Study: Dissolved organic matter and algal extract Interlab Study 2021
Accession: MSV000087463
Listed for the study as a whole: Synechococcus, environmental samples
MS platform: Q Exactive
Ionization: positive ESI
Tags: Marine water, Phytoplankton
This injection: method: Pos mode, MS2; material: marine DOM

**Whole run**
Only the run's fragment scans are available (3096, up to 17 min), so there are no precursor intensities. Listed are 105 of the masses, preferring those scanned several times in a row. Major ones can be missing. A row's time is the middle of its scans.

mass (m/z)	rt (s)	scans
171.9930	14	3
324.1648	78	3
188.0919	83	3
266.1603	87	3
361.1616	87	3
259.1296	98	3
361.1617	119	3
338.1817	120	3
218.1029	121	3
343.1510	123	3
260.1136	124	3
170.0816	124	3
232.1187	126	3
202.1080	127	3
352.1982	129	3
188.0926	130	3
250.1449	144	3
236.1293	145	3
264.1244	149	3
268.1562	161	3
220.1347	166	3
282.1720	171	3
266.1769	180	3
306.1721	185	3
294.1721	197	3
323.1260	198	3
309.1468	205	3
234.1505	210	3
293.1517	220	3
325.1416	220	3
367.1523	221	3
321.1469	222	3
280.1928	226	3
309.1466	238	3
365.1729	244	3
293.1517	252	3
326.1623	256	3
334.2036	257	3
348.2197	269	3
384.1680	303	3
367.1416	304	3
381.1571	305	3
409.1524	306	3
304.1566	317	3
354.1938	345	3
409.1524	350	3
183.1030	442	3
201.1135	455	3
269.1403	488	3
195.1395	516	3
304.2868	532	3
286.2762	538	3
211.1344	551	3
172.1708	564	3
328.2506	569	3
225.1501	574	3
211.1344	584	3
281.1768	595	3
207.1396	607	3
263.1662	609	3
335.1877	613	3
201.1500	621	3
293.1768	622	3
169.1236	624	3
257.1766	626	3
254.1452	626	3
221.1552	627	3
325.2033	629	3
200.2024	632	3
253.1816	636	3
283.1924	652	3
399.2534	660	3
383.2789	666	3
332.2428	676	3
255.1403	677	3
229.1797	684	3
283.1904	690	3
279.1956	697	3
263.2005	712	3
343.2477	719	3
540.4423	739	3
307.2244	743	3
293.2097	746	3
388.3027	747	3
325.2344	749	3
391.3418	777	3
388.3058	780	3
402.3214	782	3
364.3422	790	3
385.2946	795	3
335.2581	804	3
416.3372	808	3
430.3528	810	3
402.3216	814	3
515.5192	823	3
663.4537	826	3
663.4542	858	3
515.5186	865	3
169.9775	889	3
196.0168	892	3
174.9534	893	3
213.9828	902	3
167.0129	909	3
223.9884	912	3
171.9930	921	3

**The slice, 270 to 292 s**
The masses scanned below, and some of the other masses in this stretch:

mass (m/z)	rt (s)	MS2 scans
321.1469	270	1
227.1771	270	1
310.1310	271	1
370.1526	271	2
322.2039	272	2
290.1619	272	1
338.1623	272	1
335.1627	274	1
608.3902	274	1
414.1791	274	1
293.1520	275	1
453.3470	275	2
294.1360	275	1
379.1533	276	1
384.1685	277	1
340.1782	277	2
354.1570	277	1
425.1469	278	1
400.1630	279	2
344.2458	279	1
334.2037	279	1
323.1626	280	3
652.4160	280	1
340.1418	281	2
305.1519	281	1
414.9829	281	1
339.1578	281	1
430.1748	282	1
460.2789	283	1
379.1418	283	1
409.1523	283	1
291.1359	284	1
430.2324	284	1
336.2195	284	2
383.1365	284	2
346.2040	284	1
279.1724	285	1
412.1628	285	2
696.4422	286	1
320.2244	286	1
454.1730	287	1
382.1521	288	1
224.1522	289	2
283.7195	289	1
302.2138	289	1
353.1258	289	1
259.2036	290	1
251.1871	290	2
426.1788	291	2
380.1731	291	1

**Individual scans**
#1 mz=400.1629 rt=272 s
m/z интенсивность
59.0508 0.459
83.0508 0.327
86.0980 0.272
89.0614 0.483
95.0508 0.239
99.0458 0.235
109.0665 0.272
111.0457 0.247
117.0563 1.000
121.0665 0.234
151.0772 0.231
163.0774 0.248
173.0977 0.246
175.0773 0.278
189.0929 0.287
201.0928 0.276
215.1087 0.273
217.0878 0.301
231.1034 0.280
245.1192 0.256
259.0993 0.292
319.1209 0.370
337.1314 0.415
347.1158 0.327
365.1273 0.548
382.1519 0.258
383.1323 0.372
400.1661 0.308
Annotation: Composition C18H26NO9+; not identified further. (p = 0.99).
Peak assignments: 400.1661 C18H26NO9+ precursor; 365.1273 C18H21O8+ loss of H2O + NH3; 347.1158 C18H19O7+ loss of 2 H2O + NH3; 337.1314 C17H21O7+ loss of CH5NO2; 319.1209 C17H19O6+; 259.0993 C15H15O4+; 245.1192 C15H17O3+ loss of C3H9NO6; 231.1034 C14H15O3+ loss of C4H11NO6; 217.0878 C13H13O3+ loss of C5H13NO6; 215.1087 C14H15O2+ loss of C4H11NO7; 201.0928 C13H13O2+ loss of C5H13NO7; 189.0929 C12H13O2+; 175.0773 C11H11O2+; 173.0977 C12H13O+; 163.0774 C10H11O2+; 151.0772 C9H11O2+; 121.0665 C8H9O+; 117.0563 C5H9O3+; 111.0457 C6H7O2+; 109.0665 C7H9O+; 99.0458 C5H7O2+; 95.0508 C6H7O+; 89.0614 C4H9O2+; 83.0508 C5H7O+; 59.0508 C3H7O+

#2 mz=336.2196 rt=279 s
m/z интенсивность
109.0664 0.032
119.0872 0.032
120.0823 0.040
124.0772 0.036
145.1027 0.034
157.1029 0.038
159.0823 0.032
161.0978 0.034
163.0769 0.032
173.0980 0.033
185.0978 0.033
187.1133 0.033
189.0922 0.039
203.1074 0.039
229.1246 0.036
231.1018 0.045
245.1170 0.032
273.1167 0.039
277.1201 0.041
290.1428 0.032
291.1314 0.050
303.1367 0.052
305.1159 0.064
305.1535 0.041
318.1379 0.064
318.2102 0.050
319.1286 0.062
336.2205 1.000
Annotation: Best ion formula, uncertain: C19H30NO4+.

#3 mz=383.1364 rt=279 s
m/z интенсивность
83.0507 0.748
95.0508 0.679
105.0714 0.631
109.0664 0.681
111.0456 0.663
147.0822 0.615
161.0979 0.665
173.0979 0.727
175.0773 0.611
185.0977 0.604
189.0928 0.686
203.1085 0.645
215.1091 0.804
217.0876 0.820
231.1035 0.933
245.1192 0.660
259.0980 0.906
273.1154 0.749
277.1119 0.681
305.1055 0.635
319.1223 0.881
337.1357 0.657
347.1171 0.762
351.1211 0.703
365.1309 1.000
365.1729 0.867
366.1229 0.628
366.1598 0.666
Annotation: Likely formula C18H22O9 ([M+H]+, ion C18H23O9+). (p = 0.92).
Peak assignments: 347.1171 C18H19O7+ loss of 2 H2O; 319.1223 C17H19O6+ loss of CH2O2 + H2O; 305.1055 C16H17O6+ loss of C2H6O3; 273.1154 C16H17O4+ loss of C2H6O5; 245.1192 C15H17O3+ loss of C3H6O6; 231.1035 C14H15O3+ loss of C4H8O6; 217.0876 C13H13O3+ loss of C5H10O6; 215.1091 C14H15O2+ loss of C4H8O7; 203.1085 C13H15O2+ loss of C5H8O7; 189.0928 C12H13O2+ loss of C6H10O7; 185.0977 C13H13O+ loss of C5H10O8; 175.0773 C11H11O2+; 173.0979 C12H13O+; 161.0979 C11H13O+; 147.0822 C10H11O+; 111.0456 C6H7O2+; 109.0664 C7H9O+; 105.0714 C8H9+; 95.0508 C6H7O+; 83.0507 C5H7O+

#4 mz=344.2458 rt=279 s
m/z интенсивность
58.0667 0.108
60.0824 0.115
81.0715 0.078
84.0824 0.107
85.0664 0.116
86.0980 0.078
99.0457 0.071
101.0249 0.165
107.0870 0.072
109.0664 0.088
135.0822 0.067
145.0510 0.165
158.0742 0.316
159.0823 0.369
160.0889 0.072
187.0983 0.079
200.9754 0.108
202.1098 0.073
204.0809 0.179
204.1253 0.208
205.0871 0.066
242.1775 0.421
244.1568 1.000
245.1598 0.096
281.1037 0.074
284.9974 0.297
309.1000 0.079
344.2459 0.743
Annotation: Best ion formula, uncertain: C18H34NO5+. (p = 0.75).
Peak assignments: 344.2459 C18H34NO5+ precursor; 244.1568 C12H22NO4+ loss of C6H12O; 242.1775 C13H24NO3+ loss of C5H10O2; 204.1253 C9H18NO4+ loss of C9H16O; 202.1098 C9H16NO4+ loss of C9H18O; 187.0983 C9H15O4+ loss of C9H19NO; 159.0823 C11H11O+; 158.0742 C11H10O+•; 145.0510 C6H9O4+ loss of C12H25NO; 109.0664 C7H9O+; 107.0870 C8H11+; 101.0249 C4H5O3+; 99.0457 C5H7O2+; 86.0980 C5H12N+; 85.0664 C5H9O+; 84.0824 C5H10N+; 81.0715 C6H9+; 60.0824 C3H10N+; 58.0667 C3H8N+

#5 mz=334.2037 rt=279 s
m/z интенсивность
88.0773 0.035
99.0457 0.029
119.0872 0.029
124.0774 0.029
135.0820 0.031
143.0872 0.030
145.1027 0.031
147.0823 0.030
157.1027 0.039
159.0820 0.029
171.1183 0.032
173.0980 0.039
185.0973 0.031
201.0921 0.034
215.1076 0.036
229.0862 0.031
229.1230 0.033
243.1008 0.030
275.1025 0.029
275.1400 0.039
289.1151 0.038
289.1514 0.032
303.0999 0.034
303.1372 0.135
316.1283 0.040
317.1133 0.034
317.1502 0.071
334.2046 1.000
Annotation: Best ion formula, uncertain: C19H28NO4+. (p = 0.81).
Peak assignments: 334.2046 C19H28NO4+ precursor; 185.0973 C13H13O+ loss of C6H15NO3; 173.0980 C12H13O+ loss of C7H15NO3; 171.1183 C13H15+ loss of C6H13NO4; 159.0820 C11H11O+ loss of C8H17NO3; 157.1027 C12H13+ loss of C7H15NO4; 147.0823 C10H11O+ loss of C9H17NO3; 143.0872 C11H11+ loss of C8H17NO4; 119.0872 C9H11+; 99.0457 C5H7O2+

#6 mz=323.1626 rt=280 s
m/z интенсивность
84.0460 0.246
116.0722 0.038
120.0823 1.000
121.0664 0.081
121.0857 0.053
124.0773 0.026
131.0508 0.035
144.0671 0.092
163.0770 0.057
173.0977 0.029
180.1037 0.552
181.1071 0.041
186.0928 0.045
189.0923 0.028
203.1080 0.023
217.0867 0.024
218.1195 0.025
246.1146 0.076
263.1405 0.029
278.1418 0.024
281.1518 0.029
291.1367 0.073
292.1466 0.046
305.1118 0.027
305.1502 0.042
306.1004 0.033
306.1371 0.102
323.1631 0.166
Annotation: Composition C16H23N2O5+; not identified further. (p = 1.00). Likely class: Carboxylic acids and derivatives.
Peak assignments: 323.1631 C16H23N2O5+ precursor; 306.1371 C16H20NO5+ loss of NH3; 291.1367 C15H19N2O4+ loss of CH4O; 246.1146 C14H16NO3+ loss of C2H7NO2; 186.0928 C12H12NO+ loss of C4H11NO4; 180.1037 C10H14NO2+ loss of C6H9NO3; 163.0770 C10H11O2+ loss of C6H12N2O3; 144.0671 C6H10NO3+ loss of C10H13NO2; 121.0664 C8H9O+; 120.0823 C8H10N+; 84.0460 C4H6NO+

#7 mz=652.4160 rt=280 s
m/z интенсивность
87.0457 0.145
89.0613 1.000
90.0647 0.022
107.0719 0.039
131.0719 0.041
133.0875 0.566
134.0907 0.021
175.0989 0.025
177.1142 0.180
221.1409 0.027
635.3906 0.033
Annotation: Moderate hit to HO-PEG14-OH, OCCOCCOCCOCCOCCOCCOCCOCCOCCOCCOCCOCCOCCOCCO; C28H58O15 as [M+NH4]+. The formula is firmer than the structure.
Peak assignments: 635.3906 C28H59O15+ loss of NH3; 221.1409 C10H21O5+; 177.1142 C8H17O4+; 175.0989 C8H15O4+; 131.0719 C6H11O3+; 89.0613 C4H9O2+; 87.0457 C4H7O2+

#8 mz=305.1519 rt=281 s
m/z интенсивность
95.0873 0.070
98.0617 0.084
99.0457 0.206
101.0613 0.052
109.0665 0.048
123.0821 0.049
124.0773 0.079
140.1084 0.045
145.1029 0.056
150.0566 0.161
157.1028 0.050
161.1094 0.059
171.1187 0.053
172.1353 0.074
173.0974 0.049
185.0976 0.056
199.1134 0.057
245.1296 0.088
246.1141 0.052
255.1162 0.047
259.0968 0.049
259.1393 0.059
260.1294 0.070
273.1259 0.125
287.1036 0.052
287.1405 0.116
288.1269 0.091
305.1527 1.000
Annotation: Best ion formula, uncertain: C16H21N2O4+. (p = 0.81).
Peak assignments: 305.1527 C16H21N2O4+ precursor; 288.1269 C16H18NO4+ loss of NH3; 273.1259 C15H17N2O3+ loss of CH4O; 255.1162 C15H15N2O2+; 246.1141 C14H16NO3+ loss of C2H5NO; 199.1134 C14H15O+ loss of C2H6N2O3; 185.0976 C13H13O+ loss of C3H8N2O3; 173.0974 C12H13O+ loss of C4H8N2O3; 171.1187 C13H15+ loss of C3H6N2O4; 161.1094 C10H13N2+ loss of C6H8O4; 157.1028 C12H13+ loss of C4H8N2O4; 150.0566 C8H8NO2+ loss of C8H13NO2; 140.1084 C8H14NO+ loss of C8H7NO3; 124.0773 C7H10NO+ loss of C9H11NO3; 109.0665 C7H9O+ loss of C9H12N2O3; 101.0613 C5H9O2+; 99.0457 C5H7O2+; 98.0617 C5H8NO+; 95.0873 C7H11+

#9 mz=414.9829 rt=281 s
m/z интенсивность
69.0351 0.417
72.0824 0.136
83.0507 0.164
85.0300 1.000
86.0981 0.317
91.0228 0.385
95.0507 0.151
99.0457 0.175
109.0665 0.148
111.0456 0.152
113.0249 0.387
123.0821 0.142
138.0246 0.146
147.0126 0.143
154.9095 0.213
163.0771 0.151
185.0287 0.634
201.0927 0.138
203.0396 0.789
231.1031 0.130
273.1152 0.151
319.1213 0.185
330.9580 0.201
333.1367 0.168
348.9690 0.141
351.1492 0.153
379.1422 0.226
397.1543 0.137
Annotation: By mass alone: 113.0249 C5H5O3+, 111.0456 C6H7O2+, 109.0665 C7H9O+, 99.0457 C5H7O2+, 95.0507 C6H7O+, 86.0981 C5H12N+, 85.0300 C4H5O2+, 83.0507 C5H7O+, 72.0824 C4H10N+. Possible markers: 86.0981 (leucine or isoleucine immonium).

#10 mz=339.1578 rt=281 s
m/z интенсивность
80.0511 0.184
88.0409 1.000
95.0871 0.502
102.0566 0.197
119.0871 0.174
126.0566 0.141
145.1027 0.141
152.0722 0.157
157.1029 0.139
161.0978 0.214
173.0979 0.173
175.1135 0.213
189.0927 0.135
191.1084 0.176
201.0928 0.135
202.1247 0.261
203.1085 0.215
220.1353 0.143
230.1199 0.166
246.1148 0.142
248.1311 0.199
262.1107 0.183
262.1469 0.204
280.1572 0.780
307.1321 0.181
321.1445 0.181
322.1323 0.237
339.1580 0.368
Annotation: Best ion formula, uncertain: C16H23N2O6+. (p = 0.75).
Peak assignments: 339.1580 C16H23N2O6+ precursor; 322.1323 C16H20NO6+ loss of NH3; 307.1321 C15H19N2O5+ loss of CH4O; 280.1572 C15H22NO4+ loss of CHNO2; 262.1469 C15H20NO3+ loss of CH3NO3; 262.1107 C14H16NO4+ loss of C2H7NO2; 248.1311 C14H18NO3+ loss of C2H5NO3; 246.1148 C14H16NO3+ loss of C2H7NO3; 230.1199 C14H16NO2+ loss of C2H7NO4; 220.1353 C13H18NO2+ loss of C3H5NO4; 203.1085 C13H15O2+ loss of C3H8N2O4; 202.1247 C13H16NO+ loss of C3H7NO5; 201.0928 C13H13O2+ loss of C3H10N2O4; 191.1084 C12H15O2+ loss of C4H8N2O4; 189.0927 C12H13O2+ loss of C4H10N2O4; 175.1135 C12H15O+ loss of C4H8N2O5; 173.0979 C12H13O+ loss of C4H10N2O5; 161.0978 C11H13O+ loss of C5H10N2O5; 157.1029 C12H13+ loss of C4H10N2O6; 152.0722 C8H10NO2+ loss of C8H13NO4; 126.0566 C6H8NO2+; 119.0871 C9H11+; 102.0566 C4H8NO2+; 95.0871 C7H11+; 88.0409 C3H6NO2+; 80.0511 C5H6N+

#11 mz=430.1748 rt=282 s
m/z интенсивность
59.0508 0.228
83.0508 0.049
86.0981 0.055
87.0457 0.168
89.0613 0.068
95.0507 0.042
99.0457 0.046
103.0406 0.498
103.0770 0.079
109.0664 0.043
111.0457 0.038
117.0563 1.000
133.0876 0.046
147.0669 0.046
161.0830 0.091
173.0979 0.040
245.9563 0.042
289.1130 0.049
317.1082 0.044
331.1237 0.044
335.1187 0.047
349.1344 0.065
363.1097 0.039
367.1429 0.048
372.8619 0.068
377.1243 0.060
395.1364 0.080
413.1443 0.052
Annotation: Composition C19H28NO10+; not identified further. (p = 0.91).
Peak assignments: 395.1364 C19H23O9+ loss of H2O + NH3; 367.1429 C18H23O8+ loss of CH5NO2; 161.0830 C7H13O4+; 147.0669 C6H11O4+; 117.0563 C5H9O3+; 109.0664 C7H9O+; 103.0770 C5H11O2+; 103.0406 C4H7O3+; 99.0457 C5H7O2+; 95.0507 C6H7O+; 89.0613 C4H9O2+; 87.0457 C4H7O2+; 83.0508 C5H7O+; 59.0508 C3H7O+

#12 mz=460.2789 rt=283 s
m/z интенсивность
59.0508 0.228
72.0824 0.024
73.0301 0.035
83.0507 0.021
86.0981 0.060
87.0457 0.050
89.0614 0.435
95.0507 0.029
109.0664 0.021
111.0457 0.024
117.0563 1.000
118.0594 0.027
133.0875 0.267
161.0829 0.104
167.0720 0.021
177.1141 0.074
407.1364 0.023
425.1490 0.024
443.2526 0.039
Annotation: Likely COC(=O)COCCOCCOCCOCCOCCOCCOCCOCCO (C19H38O11, [M+NH4]+). (p = 0.71). Likely class: Carboxylic acids and derivatives.
Peak assignments: 177.1141 C8H17O4+; 161.0829 C7H13O4+; 117.0563 C5H9O3+; 89.0614 C4H9O2+; 87.0457 C4H7O2+; 59.0508 C3H7O+
Candidates for C19H38O11 [M+NH4]+, with the chance of each: 71% COC(=O)COCCOCCOCCOCCOCCOCCOCCOCCO; 5% O=C(O)CCOCCOCCOCCOCCOCCOCCOCCOCCO; 24% other

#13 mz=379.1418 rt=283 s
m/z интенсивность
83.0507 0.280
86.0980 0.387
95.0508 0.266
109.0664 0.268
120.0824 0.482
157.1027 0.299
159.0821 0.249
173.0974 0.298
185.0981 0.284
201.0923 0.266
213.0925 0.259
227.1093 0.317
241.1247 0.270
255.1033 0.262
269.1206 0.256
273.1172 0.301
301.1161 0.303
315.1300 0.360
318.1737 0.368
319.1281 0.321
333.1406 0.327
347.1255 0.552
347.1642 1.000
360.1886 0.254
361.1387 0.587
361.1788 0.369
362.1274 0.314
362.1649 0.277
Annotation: By mass alone: 157.1027 C12H13+, 120.0824 C8H10N+, 109.0664 C7H9O+, 95.0508 C6H7O+, 86.0980 C5H12N+, 83.0507 C5H7O+. Possible markers: 120.0824 (phenylalanine immonium), 86.0980 (leucine or isoleucine immonium).

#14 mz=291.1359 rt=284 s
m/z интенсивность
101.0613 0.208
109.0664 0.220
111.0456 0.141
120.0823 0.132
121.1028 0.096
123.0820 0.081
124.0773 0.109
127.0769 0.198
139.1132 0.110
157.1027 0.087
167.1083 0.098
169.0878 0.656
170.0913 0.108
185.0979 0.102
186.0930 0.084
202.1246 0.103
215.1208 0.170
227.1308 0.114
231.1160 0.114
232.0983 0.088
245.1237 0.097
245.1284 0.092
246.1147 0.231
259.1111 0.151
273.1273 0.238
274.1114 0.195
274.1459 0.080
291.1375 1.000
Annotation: Composition C15H19N2O4+; not identified further. (p = 0.99).
Peak assignments: 291.1375 C15H19N2O4+ precursor; 274.1114 C15H16NO4+ loss of NH3; 273.1273 C15H17N2O3+ loss of H2O; 259.1111 C14H15N2O3+ loss of CH4O; 246.1147 C14H16NO3+ loss of CH3NO; 232.0983 C13H14NO3+ loss of C2H5NO; 231.1160 C13H15N2O2+ loss of C2H4O2; 215.1208 C13H15N2O+ loss of C2H4O3; 202.1246 C13H16NO+ loss of C2H3NO3; 186.0930 C12H12NO+ loss of C3H7NO3; 185.0979 C13H13O+ loss of C2H6N2O3; 169.0878 C9H13O3+ loss of C6H6N2O; 167.1083 C10H15O2+ loss of C5H4N2O2; 157.1027 C12H13+ loss of C3H6N2O4; 139.1132 C9H15O+ loss of C6H4N2O3; 127.0769 C7H11O2+ loss of C8H8N2O2; 124.0773 C7H10NO+ loss of C8H9NO3; 120.0823 C8H10N+ loss of C7H9NO4; 111.0456 C6H7O2+ loss of C9H12N2O2; 109.0664 C7H9O+ loss of C8H10N2O3; 101.0613 C5H9O2+ loss of C10H10N2O2

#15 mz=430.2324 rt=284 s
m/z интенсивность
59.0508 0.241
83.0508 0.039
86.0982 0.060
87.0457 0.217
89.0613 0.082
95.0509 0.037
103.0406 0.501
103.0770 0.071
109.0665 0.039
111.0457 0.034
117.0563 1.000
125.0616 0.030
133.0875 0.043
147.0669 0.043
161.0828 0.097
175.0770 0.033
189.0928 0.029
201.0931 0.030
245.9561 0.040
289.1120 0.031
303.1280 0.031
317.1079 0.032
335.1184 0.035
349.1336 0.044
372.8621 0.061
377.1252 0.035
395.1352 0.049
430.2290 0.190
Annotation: Tentatively COC(=O)COCCOCCOCCOCCOCCOCCOCC(=O)O (C17H32O11, [M+NH4]+). (p = 0.52).
Peak assignments: 430.2290 C17H36NO11+ precursor; 161.0828 C7H13O4+; 147.0669 C6H11O4+; 117.0563 C5H9O3+; 103.0770 C5H11O2+; 103.0406 C4H7O3+; 89.0613 C4H9O2+; 87.0457 C4H7O2+; 59.0508 C3H7O+
Candidates for C17H32O11 [M+NH4]+, with the chance of each: 52% COC(=O)COCCOCCOCCOCCOCCOCCOCC(=O)O; 48% other

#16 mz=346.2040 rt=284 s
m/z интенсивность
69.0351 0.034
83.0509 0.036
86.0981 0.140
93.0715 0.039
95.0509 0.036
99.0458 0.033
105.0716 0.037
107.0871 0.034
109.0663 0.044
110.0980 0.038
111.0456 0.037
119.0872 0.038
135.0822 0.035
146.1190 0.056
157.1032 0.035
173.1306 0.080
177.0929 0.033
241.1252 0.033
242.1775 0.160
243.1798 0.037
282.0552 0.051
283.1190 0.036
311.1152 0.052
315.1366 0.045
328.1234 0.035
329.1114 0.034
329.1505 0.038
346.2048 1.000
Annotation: Composition C20H28NO4+; not identified further. (p = 0.98).
Peak assignments: 346.2048 C20H28NO4+ precursor; 242.1775 C13H24NO3+ loss of C7H4O; 241.1252 C16H17O2+ loss of C4H11NO2; 177.0929 C11H13O2+ loss of C9H15NO2; 157.1032 C12H13+ loss of C8H15NO4; 146.1190 C7H16NO2+; 119.0872 C9H11+; 111.0456 C6H7O2+; 110.0980 C7H12N+; 109.0663 C7H9O+; 107.0871 C8H11+; 105.0716 C8H9+; 99.0458 C5H7O2+; 95.0509 C6H7O+; 93.0715 C7H9+; 86.0981 C5H12N+; 83.0509 C5H7O+; 69.0351 C4H5O+

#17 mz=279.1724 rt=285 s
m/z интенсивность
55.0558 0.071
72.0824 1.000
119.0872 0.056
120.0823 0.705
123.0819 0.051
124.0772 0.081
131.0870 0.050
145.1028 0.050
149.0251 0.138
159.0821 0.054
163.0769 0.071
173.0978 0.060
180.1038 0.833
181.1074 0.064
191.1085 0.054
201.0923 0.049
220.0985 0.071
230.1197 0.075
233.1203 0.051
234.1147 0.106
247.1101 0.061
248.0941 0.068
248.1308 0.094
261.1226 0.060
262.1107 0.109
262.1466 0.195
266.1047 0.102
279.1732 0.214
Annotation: Likely COC(=O)C(Cc1ccccc1)NC(=O)C(N)C(C)C or a close isomer (C15H22N2O3, [M+H]+). (p = 0.71). Likely class: Carboxylic acids and derivatives.
Peak assignments: 279.1732 C15H23N2O3+ precursor; 262.1466 C15H20NO3+ loss of NH3; 248.1308 C14H18NO3+ loss of CH5N; 234.1147 C13H16NO3+ loss of C2H7N; 233.1203 C14H17O3+ loss of CH6N2; 230.1197 C14H16NO2+; 220.0985 C12H14NO3+ loss of C3H9N; 201.0923 C13H13O2+; 191.1085 C12H15O2+ loss of C3H8N2O; 180.1038 C10H14NO2+ loss of C5H9NO; 173.0978 C12H13O+ loss of C3H10N2O2; 163.0769 C10H11O2+ loss of C5H12N2O; 159.0821 C11H11O+ loss of C4H12N2O2; 149.0251 C8H5O3+ loss of C7H18N2; 131.0870 C10H11+ loss of C5H12N2O3; 124.0772 C7H10NO+ loss of C8H13NO2; 120.0823 C8H10N+ loss of C7H13NO3; 119.0872 C9H11+ loss of C6H12N2O3; 72.0824 C4H10N+; 55.0558 C4H7+

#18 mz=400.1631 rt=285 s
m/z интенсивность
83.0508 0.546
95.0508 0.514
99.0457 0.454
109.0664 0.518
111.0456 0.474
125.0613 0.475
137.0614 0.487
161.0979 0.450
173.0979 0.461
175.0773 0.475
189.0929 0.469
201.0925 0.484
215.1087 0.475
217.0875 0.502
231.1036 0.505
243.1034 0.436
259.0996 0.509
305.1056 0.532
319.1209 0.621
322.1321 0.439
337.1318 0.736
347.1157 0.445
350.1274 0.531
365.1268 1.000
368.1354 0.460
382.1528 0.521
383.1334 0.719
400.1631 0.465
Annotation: Composition C18H26NO9+; not identified further. (p = 0.99).
Peak assignments: 400.1631 C18H26NO9+ precursor; 382.1528 C18H24NO8+ loss of H2O; 365.1268 C18H21O8+ loss of H2O + NH3; 350.1274 C17H20NO7+; 347.1157 C18H19O7+ loss of 2 H2O + NH3; 337.1318 C17H21O7+ loss of CH5NO2; 322.1321 C16H20NO6+ loss of C2H6O3; 319.1209 C17H19O6+; 305.1056 C16H17O6+; 259.0996 C15H15O4+; 243.1034 C15H15O3+; 231.1036 C14H15O3+ loss of C4H11NO6; 217.0875 C13H13O3+ loss of C5H13NO6; 215.1087 C14H15O2+ loss of C4H11NO7; 201.0925 C13H13O2+ loss of C5H13NO7; 189.0929 C12H13O2+; 175.0773 C11H11O2+; 173.0979 C12H13O+; 161.0979 C11H13O+; 137.0614 C8H9O2+; 125.0613 C7H9O2+; 111.0456 C6H7O2+; 109.0664 C7H9O+; 99.0457 C5H7O2+; 95.0508 C6H7O+; 83.0508 C5H7O+

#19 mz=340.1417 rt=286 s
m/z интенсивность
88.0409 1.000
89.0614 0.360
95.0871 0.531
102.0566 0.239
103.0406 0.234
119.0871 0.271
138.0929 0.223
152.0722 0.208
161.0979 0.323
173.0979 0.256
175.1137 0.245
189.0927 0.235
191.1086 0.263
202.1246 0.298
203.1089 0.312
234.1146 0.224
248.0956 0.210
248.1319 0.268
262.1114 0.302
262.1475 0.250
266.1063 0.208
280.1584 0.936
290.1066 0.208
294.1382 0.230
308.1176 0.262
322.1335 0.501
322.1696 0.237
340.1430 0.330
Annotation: Likely formula C16H21NO7 ([M+H]+, ion C16H22NO7+). (p = 0.95).
Peak assignments: 340.1430 C16H22NO7+ precursor; 322.1335 C16H20NO6+ loss of H2O; 308.1176 C15H18NO6+ loss of CH4O; 294.1382 C15H20NO5+ loss of CH2O2; 290.1066 C15H16NO5+; 266.1063 C13H16NO5+ loss of C3H6O2; 262.1475 C15H20NO3+ loss of CH2O4; 262.1114 C14H16NO4+ loss of C2H6O3; 248.1319 C14H18NO3+ loss of C2H4O4; 248.0956 C13H14NO4+ loss of C3H8O3; 234.1146 C13H16NO3+ loss of C3H6O4; 203.1089 C13H15O2+ loss of C3H7NO5; 202.1246 C13H16NO+ loss of C3H6O6; 191.1086 C12H15O2+ loss of C4H7NO5; 189.0927 C12H13O2+ loss of C4H9NO5; 175.1137 C12H15O+ loss of C4H7NO6; 173.0979 C12H13O+ loss of C4H9NO6; 161.0979 C11H13O+ loss of C5H9NO6; 152.0722 C8H10NO2+ loss of C8H12O5; 138.0929 C8H12NO+; 119.0871 C9H11+; 103.0406 C4H7O3+; 102.0566 C4H8NO2+; 95.0871 C7H11+; 89.0614 C4H9O2+; 88.0409 C3H6NO2+

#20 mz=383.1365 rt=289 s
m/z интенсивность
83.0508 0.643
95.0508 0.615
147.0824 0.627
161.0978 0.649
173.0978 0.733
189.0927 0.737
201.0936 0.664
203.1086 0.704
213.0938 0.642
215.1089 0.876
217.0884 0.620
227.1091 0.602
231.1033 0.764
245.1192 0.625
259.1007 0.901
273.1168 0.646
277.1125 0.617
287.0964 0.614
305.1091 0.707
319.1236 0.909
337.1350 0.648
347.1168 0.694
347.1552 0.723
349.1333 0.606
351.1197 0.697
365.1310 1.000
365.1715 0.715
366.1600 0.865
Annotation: Likely formula C18H22O9 ([M+H]+, ion C18H23O9+). (p = 0.90).
Peak assignments: 347.1168 C18H19O7+ loss of 2 H2O; 259.1007 C15H15O4+ loss of C3H8O5; 245.1192 C15H17O3+ loss of C3H6O6; 231.1033 C14H15O3+ loss of C4H8O6; 227.1091 C15H15O2+ loss of C3H8O7; 217.0884 C13H13O3+ loss of C5H10O6; 215.1089 C14H15O2+ loss of C4H8O7; 213.0938 C14H13O2+ loss of C4H10O7; 203.1086 C13H15O2+ loss of C5H8O7; 201.0936 C13H13O2+ loss of C5H10O7; 189.0927 C12H13O2+ loss of C6H10O7; 173.0978 C12H13O+; 161.0978 C11H13O+; 147.0824 C10H11O+; 95.0508 C6H7O+; 83.0508 C5H7O+

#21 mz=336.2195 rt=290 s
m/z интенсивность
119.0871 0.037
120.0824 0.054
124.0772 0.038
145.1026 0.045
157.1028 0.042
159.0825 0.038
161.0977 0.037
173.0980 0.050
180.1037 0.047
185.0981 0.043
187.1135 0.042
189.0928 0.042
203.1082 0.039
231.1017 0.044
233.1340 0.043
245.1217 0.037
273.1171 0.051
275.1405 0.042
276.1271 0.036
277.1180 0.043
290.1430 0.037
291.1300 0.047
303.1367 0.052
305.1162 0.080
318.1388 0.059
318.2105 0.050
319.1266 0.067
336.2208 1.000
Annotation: Composition C19H30NO4+; not identified further.

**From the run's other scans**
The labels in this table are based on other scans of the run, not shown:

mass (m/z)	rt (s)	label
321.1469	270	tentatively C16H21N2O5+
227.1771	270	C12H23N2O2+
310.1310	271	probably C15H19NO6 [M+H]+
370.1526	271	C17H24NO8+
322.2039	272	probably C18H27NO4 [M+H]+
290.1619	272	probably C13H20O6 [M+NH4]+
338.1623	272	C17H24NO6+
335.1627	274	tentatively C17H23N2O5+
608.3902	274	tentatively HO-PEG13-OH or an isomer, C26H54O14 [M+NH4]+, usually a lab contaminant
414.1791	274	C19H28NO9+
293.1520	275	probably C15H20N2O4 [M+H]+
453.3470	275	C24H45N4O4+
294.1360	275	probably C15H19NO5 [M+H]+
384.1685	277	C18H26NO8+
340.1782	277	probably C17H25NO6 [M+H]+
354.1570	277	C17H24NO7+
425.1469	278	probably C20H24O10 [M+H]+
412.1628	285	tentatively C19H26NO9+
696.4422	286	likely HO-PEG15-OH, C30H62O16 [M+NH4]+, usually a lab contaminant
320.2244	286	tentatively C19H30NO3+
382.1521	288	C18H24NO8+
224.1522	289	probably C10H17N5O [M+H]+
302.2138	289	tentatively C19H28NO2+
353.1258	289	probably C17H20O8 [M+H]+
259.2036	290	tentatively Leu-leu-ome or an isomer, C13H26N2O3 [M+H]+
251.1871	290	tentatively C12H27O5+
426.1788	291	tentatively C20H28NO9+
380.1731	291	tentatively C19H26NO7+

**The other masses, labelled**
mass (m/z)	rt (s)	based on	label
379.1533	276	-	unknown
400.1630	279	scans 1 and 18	C18H26NO9+
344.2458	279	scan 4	tentatively C18H34NO5+
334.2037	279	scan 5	tentatively C19H28NO4+
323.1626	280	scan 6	C16H23N2O5+
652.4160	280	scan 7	tentatively HO-PEG14-OH or an isomer, C28H58O15 [M+NH4]+, usually a lab contaminant
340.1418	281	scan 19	probably C16H21NO7 [M+H]+
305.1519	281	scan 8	tentatively C16H21N2O4+
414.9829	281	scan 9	unknown
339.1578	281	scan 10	tentatively C16H23N2O6+
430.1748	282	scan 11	C19H28NO10+
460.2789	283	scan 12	likely COC(=O)COCCOCCOCCOCCOCCOCCOCCOCCO, C19H38O11 [M+NH4]+, usually a lab contaminant
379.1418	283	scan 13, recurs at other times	unknown (perhaps background, or a peak's tail)
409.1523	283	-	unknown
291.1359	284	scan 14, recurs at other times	C15H19N2O4+ (perhaps background, or a peak's tail)
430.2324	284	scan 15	tentatively COC(=O)COCCOCCOCCOCCOCCOCCOCC(=O)O, C17H32O11 [M+NH4]+, usually a lab contaminant
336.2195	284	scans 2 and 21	tentatively C19H30NO4+
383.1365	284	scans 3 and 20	probably C18H22O9 [M+H]+
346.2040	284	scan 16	C20H28NO4+
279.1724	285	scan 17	likely COC(=O)C(Cc1ccccc1)NC(=O)C(N)C(C)C or an isomer, C15H22N2O3 [M+H]+
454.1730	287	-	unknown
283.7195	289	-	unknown